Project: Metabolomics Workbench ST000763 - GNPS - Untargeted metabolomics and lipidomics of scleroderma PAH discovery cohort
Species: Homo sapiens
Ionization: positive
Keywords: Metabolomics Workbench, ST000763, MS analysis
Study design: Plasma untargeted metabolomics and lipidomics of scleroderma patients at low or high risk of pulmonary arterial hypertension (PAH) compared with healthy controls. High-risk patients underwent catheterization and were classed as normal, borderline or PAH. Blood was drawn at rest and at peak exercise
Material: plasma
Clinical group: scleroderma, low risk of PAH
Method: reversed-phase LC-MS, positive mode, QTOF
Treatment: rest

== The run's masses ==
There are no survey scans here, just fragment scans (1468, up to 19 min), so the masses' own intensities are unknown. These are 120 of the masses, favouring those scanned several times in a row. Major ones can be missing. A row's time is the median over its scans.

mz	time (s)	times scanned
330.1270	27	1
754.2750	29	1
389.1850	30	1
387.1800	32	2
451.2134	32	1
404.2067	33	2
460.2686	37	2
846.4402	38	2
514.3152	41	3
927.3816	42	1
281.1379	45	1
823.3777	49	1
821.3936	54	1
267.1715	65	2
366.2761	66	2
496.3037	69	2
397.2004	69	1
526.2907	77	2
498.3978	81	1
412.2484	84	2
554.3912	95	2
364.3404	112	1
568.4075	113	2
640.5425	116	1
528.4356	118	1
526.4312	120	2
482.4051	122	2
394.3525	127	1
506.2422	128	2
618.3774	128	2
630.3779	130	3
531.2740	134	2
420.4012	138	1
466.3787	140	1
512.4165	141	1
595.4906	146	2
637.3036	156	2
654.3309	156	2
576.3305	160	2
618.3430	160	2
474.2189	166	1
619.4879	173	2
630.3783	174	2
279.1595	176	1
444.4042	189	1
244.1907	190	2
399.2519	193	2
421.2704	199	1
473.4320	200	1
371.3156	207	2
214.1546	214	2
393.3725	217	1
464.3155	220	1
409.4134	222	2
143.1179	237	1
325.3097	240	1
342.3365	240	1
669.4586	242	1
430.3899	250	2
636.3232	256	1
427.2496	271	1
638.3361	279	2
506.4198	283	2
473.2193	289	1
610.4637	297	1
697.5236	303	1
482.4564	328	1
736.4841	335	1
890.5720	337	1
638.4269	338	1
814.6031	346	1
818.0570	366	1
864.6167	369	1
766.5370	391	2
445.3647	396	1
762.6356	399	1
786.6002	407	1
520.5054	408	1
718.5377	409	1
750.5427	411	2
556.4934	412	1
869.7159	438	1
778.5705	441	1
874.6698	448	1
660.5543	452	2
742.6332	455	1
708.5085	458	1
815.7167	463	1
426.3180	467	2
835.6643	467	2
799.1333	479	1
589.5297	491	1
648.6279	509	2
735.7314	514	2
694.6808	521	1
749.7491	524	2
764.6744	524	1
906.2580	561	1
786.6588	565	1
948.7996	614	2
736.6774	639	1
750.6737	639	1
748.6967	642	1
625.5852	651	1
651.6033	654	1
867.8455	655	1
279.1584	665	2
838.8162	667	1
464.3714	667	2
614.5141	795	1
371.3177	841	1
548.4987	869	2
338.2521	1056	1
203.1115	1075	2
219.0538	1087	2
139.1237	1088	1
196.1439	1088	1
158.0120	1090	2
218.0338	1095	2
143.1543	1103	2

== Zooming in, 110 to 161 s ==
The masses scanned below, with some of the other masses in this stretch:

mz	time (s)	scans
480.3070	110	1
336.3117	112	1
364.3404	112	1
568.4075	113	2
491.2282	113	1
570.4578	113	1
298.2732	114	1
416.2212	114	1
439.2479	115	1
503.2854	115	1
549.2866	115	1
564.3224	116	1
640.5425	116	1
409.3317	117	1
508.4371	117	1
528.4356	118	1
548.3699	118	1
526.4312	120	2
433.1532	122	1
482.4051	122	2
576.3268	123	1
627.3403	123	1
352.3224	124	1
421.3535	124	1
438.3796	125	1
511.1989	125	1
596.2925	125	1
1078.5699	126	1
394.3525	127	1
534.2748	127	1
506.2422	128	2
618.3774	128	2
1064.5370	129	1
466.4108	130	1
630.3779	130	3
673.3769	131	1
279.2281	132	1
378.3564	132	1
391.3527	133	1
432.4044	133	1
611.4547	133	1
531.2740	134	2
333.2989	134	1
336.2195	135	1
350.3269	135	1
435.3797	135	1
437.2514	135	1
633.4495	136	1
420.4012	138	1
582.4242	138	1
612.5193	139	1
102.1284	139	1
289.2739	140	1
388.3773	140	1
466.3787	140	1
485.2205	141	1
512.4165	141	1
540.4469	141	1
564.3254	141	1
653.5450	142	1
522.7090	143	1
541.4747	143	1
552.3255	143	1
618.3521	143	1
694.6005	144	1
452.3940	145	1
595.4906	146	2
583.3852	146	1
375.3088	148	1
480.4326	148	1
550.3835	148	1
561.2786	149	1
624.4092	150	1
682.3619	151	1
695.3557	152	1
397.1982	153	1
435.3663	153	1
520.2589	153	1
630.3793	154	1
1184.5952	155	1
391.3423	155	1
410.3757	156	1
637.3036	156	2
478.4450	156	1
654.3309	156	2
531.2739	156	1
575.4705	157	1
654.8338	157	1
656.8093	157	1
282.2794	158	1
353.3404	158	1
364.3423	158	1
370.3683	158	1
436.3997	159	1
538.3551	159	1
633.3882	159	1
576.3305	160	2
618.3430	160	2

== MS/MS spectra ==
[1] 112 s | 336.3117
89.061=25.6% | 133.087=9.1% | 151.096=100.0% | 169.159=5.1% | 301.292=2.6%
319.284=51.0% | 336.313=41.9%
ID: [M+NH4]+ of C18H38O4; probably Triethylene Glycol Monododecyl Ether, CCCCCCCCCCCCOCCOCCOCCO or a near isomer. (p = 0.80). Likely class: Organooxygen compounds.
Assigned peaks:
- 336.313: C18H42NO4+ (precursor)
- 319.284: C18H39O4+ (loss of NH3)
- 169.159: C11H21O+
- 151.096: C6H15O4+

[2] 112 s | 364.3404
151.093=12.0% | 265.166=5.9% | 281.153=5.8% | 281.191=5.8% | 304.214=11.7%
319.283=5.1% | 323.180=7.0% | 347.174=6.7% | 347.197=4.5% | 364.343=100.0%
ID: Precursor loses C2H7N to 319.283.

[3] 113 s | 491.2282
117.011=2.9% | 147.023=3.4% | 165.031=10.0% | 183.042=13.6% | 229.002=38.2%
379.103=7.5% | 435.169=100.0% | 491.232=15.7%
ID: Ion formula probably C23H41O7P2+. (p = 0.59). Likely class: Benzene and substituted derivatives.
Assigned peaks:
- 491.232: C23H41O7P2+ (precursor)
- 435.169: C19H33O7P2+ (loss of C4H8)
- 229.002: C5H11O6P2+
- 165.031: C5H10O4P+

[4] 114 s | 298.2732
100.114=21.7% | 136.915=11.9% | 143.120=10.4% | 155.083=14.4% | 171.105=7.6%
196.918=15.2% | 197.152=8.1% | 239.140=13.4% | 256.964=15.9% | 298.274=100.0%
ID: Ion C18H36NO2+, likely [M+H]+ of C18H35NO2; structure open.

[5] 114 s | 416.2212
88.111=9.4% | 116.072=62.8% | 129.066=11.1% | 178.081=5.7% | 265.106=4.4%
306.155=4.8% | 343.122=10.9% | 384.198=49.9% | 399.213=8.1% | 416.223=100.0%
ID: Precursor loses CH4O to 384.198. Fragments with one fitting formula: 116.072 C5H10NO2+.

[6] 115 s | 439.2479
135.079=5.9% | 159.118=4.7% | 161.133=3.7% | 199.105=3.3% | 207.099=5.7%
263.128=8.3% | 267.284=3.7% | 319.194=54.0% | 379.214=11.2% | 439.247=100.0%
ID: Fragments with one fitting formula: 161.133 C12H17+, 159.118 C12H15+.

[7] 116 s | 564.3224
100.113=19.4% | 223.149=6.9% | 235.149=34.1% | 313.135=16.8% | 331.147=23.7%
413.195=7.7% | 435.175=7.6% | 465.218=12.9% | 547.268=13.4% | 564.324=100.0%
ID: Fragments with one fitting formula: 100.113 C6H14N+.

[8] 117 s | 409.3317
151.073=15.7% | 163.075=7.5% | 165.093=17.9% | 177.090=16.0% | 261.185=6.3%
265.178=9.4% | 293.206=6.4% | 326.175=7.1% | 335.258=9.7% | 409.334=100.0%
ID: Ion formula probably C25H45O4+. A better scan would help confirm this.

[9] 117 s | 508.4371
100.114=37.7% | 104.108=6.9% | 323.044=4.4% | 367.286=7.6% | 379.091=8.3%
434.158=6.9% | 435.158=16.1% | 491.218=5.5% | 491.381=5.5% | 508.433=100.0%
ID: Fragments with one fitting formula: 104.108 C5H14NO+. Often a marker: 104.108 (choline); isomers are possible.

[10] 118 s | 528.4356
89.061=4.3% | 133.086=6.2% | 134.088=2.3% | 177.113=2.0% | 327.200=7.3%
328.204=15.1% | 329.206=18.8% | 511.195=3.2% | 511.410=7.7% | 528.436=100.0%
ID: Ion formula probably C27H60NO8+. What was isolated is the M+2 isotope of that ion.

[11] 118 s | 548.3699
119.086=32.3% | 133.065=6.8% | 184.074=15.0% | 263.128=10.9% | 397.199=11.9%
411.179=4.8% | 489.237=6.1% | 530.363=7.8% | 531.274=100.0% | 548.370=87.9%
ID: Ion formula C28H55NO7P+; adduct and structure open.

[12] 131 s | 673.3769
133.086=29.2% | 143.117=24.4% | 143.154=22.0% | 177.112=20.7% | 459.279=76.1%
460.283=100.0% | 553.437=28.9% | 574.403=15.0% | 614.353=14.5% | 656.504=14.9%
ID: Fragments with one fitting formula: 143.154 C8H19N2+.

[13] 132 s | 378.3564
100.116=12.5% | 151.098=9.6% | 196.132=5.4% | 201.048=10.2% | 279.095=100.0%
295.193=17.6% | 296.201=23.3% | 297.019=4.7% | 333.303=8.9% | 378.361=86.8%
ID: Ion formula probably C21H48NO4+. The call may need more than this one scan.

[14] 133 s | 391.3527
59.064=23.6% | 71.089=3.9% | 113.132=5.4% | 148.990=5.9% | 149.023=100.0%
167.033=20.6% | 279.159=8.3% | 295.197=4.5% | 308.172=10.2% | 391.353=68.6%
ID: Ion formula C21H47N2O4+; adduct and structure open. This ion alone may not settle the call.

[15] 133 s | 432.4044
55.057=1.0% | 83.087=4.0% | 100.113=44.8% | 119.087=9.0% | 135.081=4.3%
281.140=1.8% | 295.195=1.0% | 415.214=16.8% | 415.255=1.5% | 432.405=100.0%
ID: Ion formula probably C25H54NO4+. (p = 0.58).
Assigned peaks:
- 432.405: C25H54NO4+ (precursor)
- 135.081: C9H11O+
- 119.087: C9H11+
- 100.113: C6H14N+

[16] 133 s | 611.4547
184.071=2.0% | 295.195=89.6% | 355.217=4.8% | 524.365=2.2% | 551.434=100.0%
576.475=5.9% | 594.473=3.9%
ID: Precursor loses C2H4O2 to 551.434. Candidate ion formulas, none certain: C41H59N2O2+ 0.15.

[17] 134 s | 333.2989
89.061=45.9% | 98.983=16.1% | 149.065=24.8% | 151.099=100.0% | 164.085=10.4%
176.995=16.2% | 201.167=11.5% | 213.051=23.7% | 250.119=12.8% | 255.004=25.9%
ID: Ion formula C19H41O4+; adduct and structure open. A better scan would help confirm this.

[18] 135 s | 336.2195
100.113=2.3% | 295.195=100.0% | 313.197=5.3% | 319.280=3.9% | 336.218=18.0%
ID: Candidate ion formulas, none certain: C19H31ClN3+ 0.38; C16H34NO4S+ 0.33.

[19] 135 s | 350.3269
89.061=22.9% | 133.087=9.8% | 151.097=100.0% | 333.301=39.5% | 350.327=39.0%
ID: [M+NH4]+ of C19H40O4; a weak lead is 2-[2-(2-tridecoxyethoxy)ethoxy]ethanol, CCCCCCCCCCCCCOCCOCCOCCO or something close to it. (p = 0.51). Likely class: Organooxygen compounds.
Assigned peaks:
- 350.327: C19H44NO4+ (precursor)
- 333.301: C19H41O4+ (loss of NH3)
- 151.097: C6H15O4+

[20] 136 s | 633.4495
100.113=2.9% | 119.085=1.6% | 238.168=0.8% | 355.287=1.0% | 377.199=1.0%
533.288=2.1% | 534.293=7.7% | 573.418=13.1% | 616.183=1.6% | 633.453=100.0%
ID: Fragments with one fitting formula: 119.085 C9H11+, 100.113 C6H14N+.

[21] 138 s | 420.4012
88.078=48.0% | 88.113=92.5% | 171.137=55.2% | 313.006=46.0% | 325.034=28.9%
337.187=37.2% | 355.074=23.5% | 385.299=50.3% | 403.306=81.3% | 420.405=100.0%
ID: Fragments with one fitting formula: 88.113 C5H14N+.

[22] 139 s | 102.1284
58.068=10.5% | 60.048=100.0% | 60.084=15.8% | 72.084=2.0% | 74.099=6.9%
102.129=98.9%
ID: Ion formula probably C6H16N+.

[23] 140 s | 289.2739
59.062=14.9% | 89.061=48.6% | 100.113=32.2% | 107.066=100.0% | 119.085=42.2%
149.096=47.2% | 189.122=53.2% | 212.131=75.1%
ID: Ion formula probably C17H37O3+. A better scan would help confirm this.

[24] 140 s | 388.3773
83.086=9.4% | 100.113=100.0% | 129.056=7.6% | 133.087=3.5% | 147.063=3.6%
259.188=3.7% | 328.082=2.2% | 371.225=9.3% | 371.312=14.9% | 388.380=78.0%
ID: Ion formula probably C23H50NO3+. (p = 0.64).
Assigned peaks:
- 388.380: C23H50NO3+ (precursor)
- 100.113: C6H14N+
- 83.086: C6H11+

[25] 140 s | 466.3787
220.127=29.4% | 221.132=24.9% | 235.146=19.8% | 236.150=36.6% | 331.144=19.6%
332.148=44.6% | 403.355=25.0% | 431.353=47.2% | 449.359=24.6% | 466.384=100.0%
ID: No annotation.

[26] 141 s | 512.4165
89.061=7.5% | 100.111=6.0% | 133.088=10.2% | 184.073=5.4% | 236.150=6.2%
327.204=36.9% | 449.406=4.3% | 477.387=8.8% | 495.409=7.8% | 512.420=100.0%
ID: Ion C26H58NO8+, likely [M+NH4]+ of C26H54O8; structure open. (p = 0.78). Likely class: Organooxygen compounds. A better scan would help confirm this.
Assigned peaks:
- 512.420: C26H58NO8+ (precursor)
- 327.204: C14H31O8+
- 236.150: C10H22NO5+
- 89.061: C4H9O2+
Structure candidates for C26H54O8 [M+NH4]+, most likely first:
- 0.34 Dodecylheptaglycol, CCCCCCCCCCCCOCCOCCOCCOCCOCCOCCOCCO
- 0.66 other

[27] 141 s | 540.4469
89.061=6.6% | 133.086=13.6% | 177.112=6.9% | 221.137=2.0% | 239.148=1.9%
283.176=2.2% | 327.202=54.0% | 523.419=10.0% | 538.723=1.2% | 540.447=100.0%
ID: Ion C28H62NO8+, likely [M+NH4]+ of C28H58O8; structure open. (p = 0.87).
Assigned peaks:
- 540.447: C28H62NO8+ (precursor)
- 523.419: C28H59O8+ (loss of NH3)
- 327.202: C14H31O8+
- 283.176: C12H27O7+
Structure candidates for C28H58O8 [M+NH4]+, most likely first:
- 0.26 CCCCCCCCCCCCCCOCCOCCOCCOCCOCCOCCOCCO
- 0.06 CCCCCCCCCCCCC(C)OCCOCCOCCOCCOCCOCCOCCO (in silico)
- 0.68 other

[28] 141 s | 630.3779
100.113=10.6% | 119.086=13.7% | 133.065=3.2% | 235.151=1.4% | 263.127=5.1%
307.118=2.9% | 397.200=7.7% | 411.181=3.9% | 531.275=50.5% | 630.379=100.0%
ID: Fragments with one fitting formula: 119.086 C9H11+, 100.113 C6H14N+. Candidate ion formulas, none certain: C39H52NO6+ 0.27; C32H57NO9P+ 0.12.

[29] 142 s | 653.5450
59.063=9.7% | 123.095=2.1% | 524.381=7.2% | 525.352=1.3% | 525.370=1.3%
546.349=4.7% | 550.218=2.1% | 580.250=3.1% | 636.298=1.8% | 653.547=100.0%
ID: Ion formula C38H73N2O6+; adduct and structure open. This ion alone may not settle the call.

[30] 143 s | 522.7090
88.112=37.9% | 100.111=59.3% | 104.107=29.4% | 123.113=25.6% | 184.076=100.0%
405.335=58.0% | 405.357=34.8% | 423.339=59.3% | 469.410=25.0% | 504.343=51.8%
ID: Fragments with one fitting formula: 104.107 C5H14NO+, 88.112 C5H14N+. Often a marker: 104.107 (choline); isomers are possible.

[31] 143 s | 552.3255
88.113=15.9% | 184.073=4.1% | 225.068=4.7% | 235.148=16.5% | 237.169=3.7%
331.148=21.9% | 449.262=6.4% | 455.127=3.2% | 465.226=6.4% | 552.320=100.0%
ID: Fragments with one fitting formula: 88.113 C5H14N+.

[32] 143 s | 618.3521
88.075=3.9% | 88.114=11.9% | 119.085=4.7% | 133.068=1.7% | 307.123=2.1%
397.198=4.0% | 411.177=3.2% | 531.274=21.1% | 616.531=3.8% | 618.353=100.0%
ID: Fragments with one fitting formula: 119.085 C9H11+, 88.075 C4H10NO+.

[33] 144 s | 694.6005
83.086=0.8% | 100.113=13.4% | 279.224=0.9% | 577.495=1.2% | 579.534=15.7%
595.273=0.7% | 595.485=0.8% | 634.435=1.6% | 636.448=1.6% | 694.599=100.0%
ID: Fragments with one fitting formula: 100.113 C6H14N+, 83.086 C6H11+. Candidate ion formulas, none certain: C42H80NO6+ 0.13.

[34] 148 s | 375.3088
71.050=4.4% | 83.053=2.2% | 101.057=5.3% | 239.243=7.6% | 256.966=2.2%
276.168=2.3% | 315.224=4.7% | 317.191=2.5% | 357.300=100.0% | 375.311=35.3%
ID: Ion C21H43O5+, likely [M+H]+ of C21H42O5; structure open. A better scan would help confirm this. (p = 0.85).
Assigned peaks:
- 375.311: C21H43O5+ (precursor)
- 357.300: C21H41O4+ (loss of H2O)
- 71.050: C4H7O+

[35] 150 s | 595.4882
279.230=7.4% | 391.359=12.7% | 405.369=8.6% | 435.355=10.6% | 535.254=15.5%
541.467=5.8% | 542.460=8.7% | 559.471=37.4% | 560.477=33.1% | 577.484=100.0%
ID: Ion formula probably C36H67O6+. A better scan would help confirm this. (p = 0.78).
Assigned peaks:
- 577.484: C36H65O5+ (loss of H2O)
- 559.471: C36H63O4+ (loss of 2 H2O)
- 391.359: C26H47O2+

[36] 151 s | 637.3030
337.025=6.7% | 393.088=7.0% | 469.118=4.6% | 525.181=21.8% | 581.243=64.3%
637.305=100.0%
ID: Ion formula probably C33H51O8P2+. This ion alone may not settle the call. (p = 0.76).
Assigned peaks:
- 637.305: C33H51O8P2+ (precursor)
- 581.243: C29H43O8P2+ (loss of C4H8)
- 525.181: C25H35O8P2+
- 469.118: C21H27O8P2+
- 393.088: C15H23O8P2+

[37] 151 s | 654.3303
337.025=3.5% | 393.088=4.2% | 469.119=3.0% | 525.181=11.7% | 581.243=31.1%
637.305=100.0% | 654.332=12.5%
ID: [M+NH4]+ of C33H50O8P2; best candidate, uncertain: CC(C)(C)c1ccc(OP2(=O)OCC3(CO2)COP(=O)(Oc2ccc(C(C)(C)C)cc2C(C)(C)C)OC3)c(C(C)(C)C)c1. (p = 0.63).
Assigned peaks:
- 654.332: C33H54NO8P2+ (precursor)
- 637.305: C33H51O8P2+ (loss of NH3)
- 581.243: C29H43O8P2+ (loss of C4H11N)
- 525.181: C25H35O8P2+
- 393.088: C15H23O8P2+
Structure candidates for C33H50O8P2 [M+NH4]+, most likely first:
- 0.63 CC(C)(C)c1ccc(OP2(=O)OCC3(CO2)COP(=O)(Oc2ccc(C(C)(C)C)cc2C(C)(C)C)OC3)c(C(C)(C)C)c1
- 0.37 other

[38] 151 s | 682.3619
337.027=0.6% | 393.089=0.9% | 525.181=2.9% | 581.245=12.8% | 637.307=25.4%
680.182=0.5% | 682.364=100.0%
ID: Precursor loses C2H7N to 637.307. Candidate ion formulas, none certain: C31H56NO15+ 0.34.

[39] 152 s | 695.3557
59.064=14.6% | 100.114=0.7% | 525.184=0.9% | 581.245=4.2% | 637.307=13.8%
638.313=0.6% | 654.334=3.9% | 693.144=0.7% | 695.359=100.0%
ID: Ion formula probably C35H57N2O8P2+. This ion alone may not settle the call. (p = 0.75).
Assigned peaks:
- 695.359: C35H57N2O8P2+ (precursor)
- 654.334: C33H54NO8P2+ (loss of C2H3N)
- 637.307: C33H51O8P2+ (loss of C2H6N2)
- 581.245: C29H43O8P2+
- 525.184: C25H35O8P2+

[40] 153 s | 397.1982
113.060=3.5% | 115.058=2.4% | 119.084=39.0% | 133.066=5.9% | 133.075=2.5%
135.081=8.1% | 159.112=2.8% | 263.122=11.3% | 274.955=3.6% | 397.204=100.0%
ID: Ion formula C24H29O5+; adduct and structure open. A better scan would help confirm this.

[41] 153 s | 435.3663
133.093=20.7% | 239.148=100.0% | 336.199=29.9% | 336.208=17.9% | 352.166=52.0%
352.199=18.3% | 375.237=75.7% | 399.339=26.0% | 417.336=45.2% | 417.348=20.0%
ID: Ion formula probably C24H51O6+. A better scan would help confirm this.

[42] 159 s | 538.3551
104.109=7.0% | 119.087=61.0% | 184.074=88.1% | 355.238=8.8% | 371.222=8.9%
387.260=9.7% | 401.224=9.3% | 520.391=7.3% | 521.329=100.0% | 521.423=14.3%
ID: Precursor loses NH3 to 521.329. Fragments with one fitting formula: 119.087 C9H11+.

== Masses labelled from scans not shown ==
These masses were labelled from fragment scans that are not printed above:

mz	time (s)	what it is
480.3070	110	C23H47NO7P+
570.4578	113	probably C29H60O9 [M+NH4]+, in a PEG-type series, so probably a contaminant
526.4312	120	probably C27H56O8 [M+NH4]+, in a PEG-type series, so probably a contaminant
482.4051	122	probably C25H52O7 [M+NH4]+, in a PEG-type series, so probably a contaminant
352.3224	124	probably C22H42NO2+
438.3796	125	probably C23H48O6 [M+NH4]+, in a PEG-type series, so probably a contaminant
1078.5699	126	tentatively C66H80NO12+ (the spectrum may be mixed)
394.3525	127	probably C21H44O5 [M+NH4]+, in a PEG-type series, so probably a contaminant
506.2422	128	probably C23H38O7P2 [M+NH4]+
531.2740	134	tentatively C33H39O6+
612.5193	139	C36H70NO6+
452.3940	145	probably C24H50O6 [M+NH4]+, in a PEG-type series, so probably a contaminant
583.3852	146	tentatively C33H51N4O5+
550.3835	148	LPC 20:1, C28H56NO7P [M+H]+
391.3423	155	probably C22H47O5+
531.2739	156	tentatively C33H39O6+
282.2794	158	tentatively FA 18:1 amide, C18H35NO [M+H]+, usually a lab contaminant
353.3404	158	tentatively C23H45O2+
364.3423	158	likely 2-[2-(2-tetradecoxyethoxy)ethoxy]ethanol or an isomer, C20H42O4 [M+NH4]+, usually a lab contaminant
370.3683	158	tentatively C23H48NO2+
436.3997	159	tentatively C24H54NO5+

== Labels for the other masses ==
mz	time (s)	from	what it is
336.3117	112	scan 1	likely Triethylene Glycol Monododecyl Ether or an isomer, C18H38O4 [M+NH4]+, usually a lab contaminant
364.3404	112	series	probably an ethoxylated polymer, in a series with steps of C2H4O
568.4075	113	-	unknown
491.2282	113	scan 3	tentatively C23H41O7P2+
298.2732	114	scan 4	probably C18H35NO2 [M+H]+
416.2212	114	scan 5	unknown
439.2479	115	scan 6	unknown
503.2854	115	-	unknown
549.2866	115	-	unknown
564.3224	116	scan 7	unknown
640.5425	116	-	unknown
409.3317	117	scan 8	tentatively C25H45O4+
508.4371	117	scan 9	unknown
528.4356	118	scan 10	perhaps an isotope peak of C27H60NO8+
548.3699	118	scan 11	probably C28H55NO7P+
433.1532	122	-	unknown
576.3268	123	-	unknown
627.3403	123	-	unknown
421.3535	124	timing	probably [M+H]+ of the molecule that gives 438.3796 (C23H48O6), in a PEG-type series, so probably a contaminant
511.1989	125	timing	probably [M+Na]+ of the molecule that gives 506.2422 (C23H38O7P2)
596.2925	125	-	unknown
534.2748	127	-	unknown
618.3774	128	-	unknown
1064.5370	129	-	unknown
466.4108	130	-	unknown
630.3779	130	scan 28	unknown
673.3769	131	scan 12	unknown
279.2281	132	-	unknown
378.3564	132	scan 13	tentatively C21H48NO4+
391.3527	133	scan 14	probably C21H47N2O4+
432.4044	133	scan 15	tentatively C25H54NO4+
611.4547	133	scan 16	unknown
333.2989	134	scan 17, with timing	probably [M+H]+ of the molecule that gives 350.3269 (tentatively 2-[2-(2-tridecoxyethoxy)ethoxy]ethanol or an isomer), usually a lab contaminant
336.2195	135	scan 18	unknown
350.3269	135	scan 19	tentatively 2-[2-(2-tridecoxyethoxy)ethoxy]ethanol or an isomer, C19H40O4 [M+NH4]+, usually a lab contaminant
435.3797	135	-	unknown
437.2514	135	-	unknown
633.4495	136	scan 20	unknown
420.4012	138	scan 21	unknown
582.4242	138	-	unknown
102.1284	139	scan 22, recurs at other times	tentatively C6H16N+ (perhaps background, or a peak's tail)
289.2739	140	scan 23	tentatively C17H37O3+
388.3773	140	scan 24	tentatively C23H50NO3+
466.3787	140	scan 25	unknown
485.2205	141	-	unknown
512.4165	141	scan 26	probably C26H54O8 [M+NH4]+
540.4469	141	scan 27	probably C28H58O8 [M+NH4]+, in a PEG-type series, so probably a contaminant
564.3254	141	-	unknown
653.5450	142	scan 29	probably C38H73N2O6+
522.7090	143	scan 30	unknown
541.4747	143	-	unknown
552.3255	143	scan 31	unknown
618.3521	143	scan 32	unknown
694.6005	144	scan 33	unknown
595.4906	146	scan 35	tentatively C36H67O6+
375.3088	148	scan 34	probably C21H42O5 [M+H]+
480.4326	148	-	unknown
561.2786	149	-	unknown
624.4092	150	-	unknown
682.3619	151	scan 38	unknown
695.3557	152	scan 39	tentatively C35H57N2O8P2+
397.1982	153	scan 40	probably C24H29O5+
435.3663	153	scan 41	tentatively C24H51O6+
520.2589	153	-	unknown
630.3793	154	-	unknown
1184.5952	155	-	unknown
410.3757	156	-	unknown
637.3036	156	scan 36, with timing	probably [M+H]+ of the molecule that gives 654.3309 (C33H50O8P2), usually a lab contaminant
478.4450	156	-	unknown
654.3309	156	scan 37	tentatively CC(C)(C)c1ccc(OP2(=O)OCC3(CO2)COP(=O)(Oc2ccc(C(C)(C)C)cc2C(C)(C)C)OC3)c(C(C)(C)C)c1, C33H50O8P2 [M+NH4]+, usually a lab contaminant
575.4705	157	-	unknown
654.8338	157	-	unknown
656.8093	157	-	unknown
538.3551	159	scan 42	unknown
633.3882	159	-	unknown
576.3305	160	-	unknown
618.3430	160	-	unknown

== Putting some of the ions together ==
- At 125 s, 2 masses probably come from one molecule, C23H48O6, in a PEG-type series, so probably a contaminant: 438.3796 [M+NH4]+ and 421.3535 [M+H]+.
- At 128 s, 2 masses probably come from one molecule, C23H38O7P2: 506.2422 [M+NH4]+ and 511.1989 [M+Na]+.
- At 135 s, 2 masses probably come from one molecule, tentatively 2-[2-(2-tridecoxyethoxy)ethoxy]ethanol or an isomer (C19H40O4), usually a lab contaminant: 350.3269 [M+NH4]+ and 333.2989 [M+H]+.
- At 156 s, 2 masses probably come from one molecule, tentatively CC(C)(C)c1ccc(OP2(=O)OCC3(CO2)COP(=O)(Oc2ccc(C(C)(C)C)cc2C(C)(C)C)OC3)c(C(C)(C)C)c1 (C33H50O8P2), usually a lab contaminant: 654.3309 [M+NH4]+ and 637.3036 [M+H]+.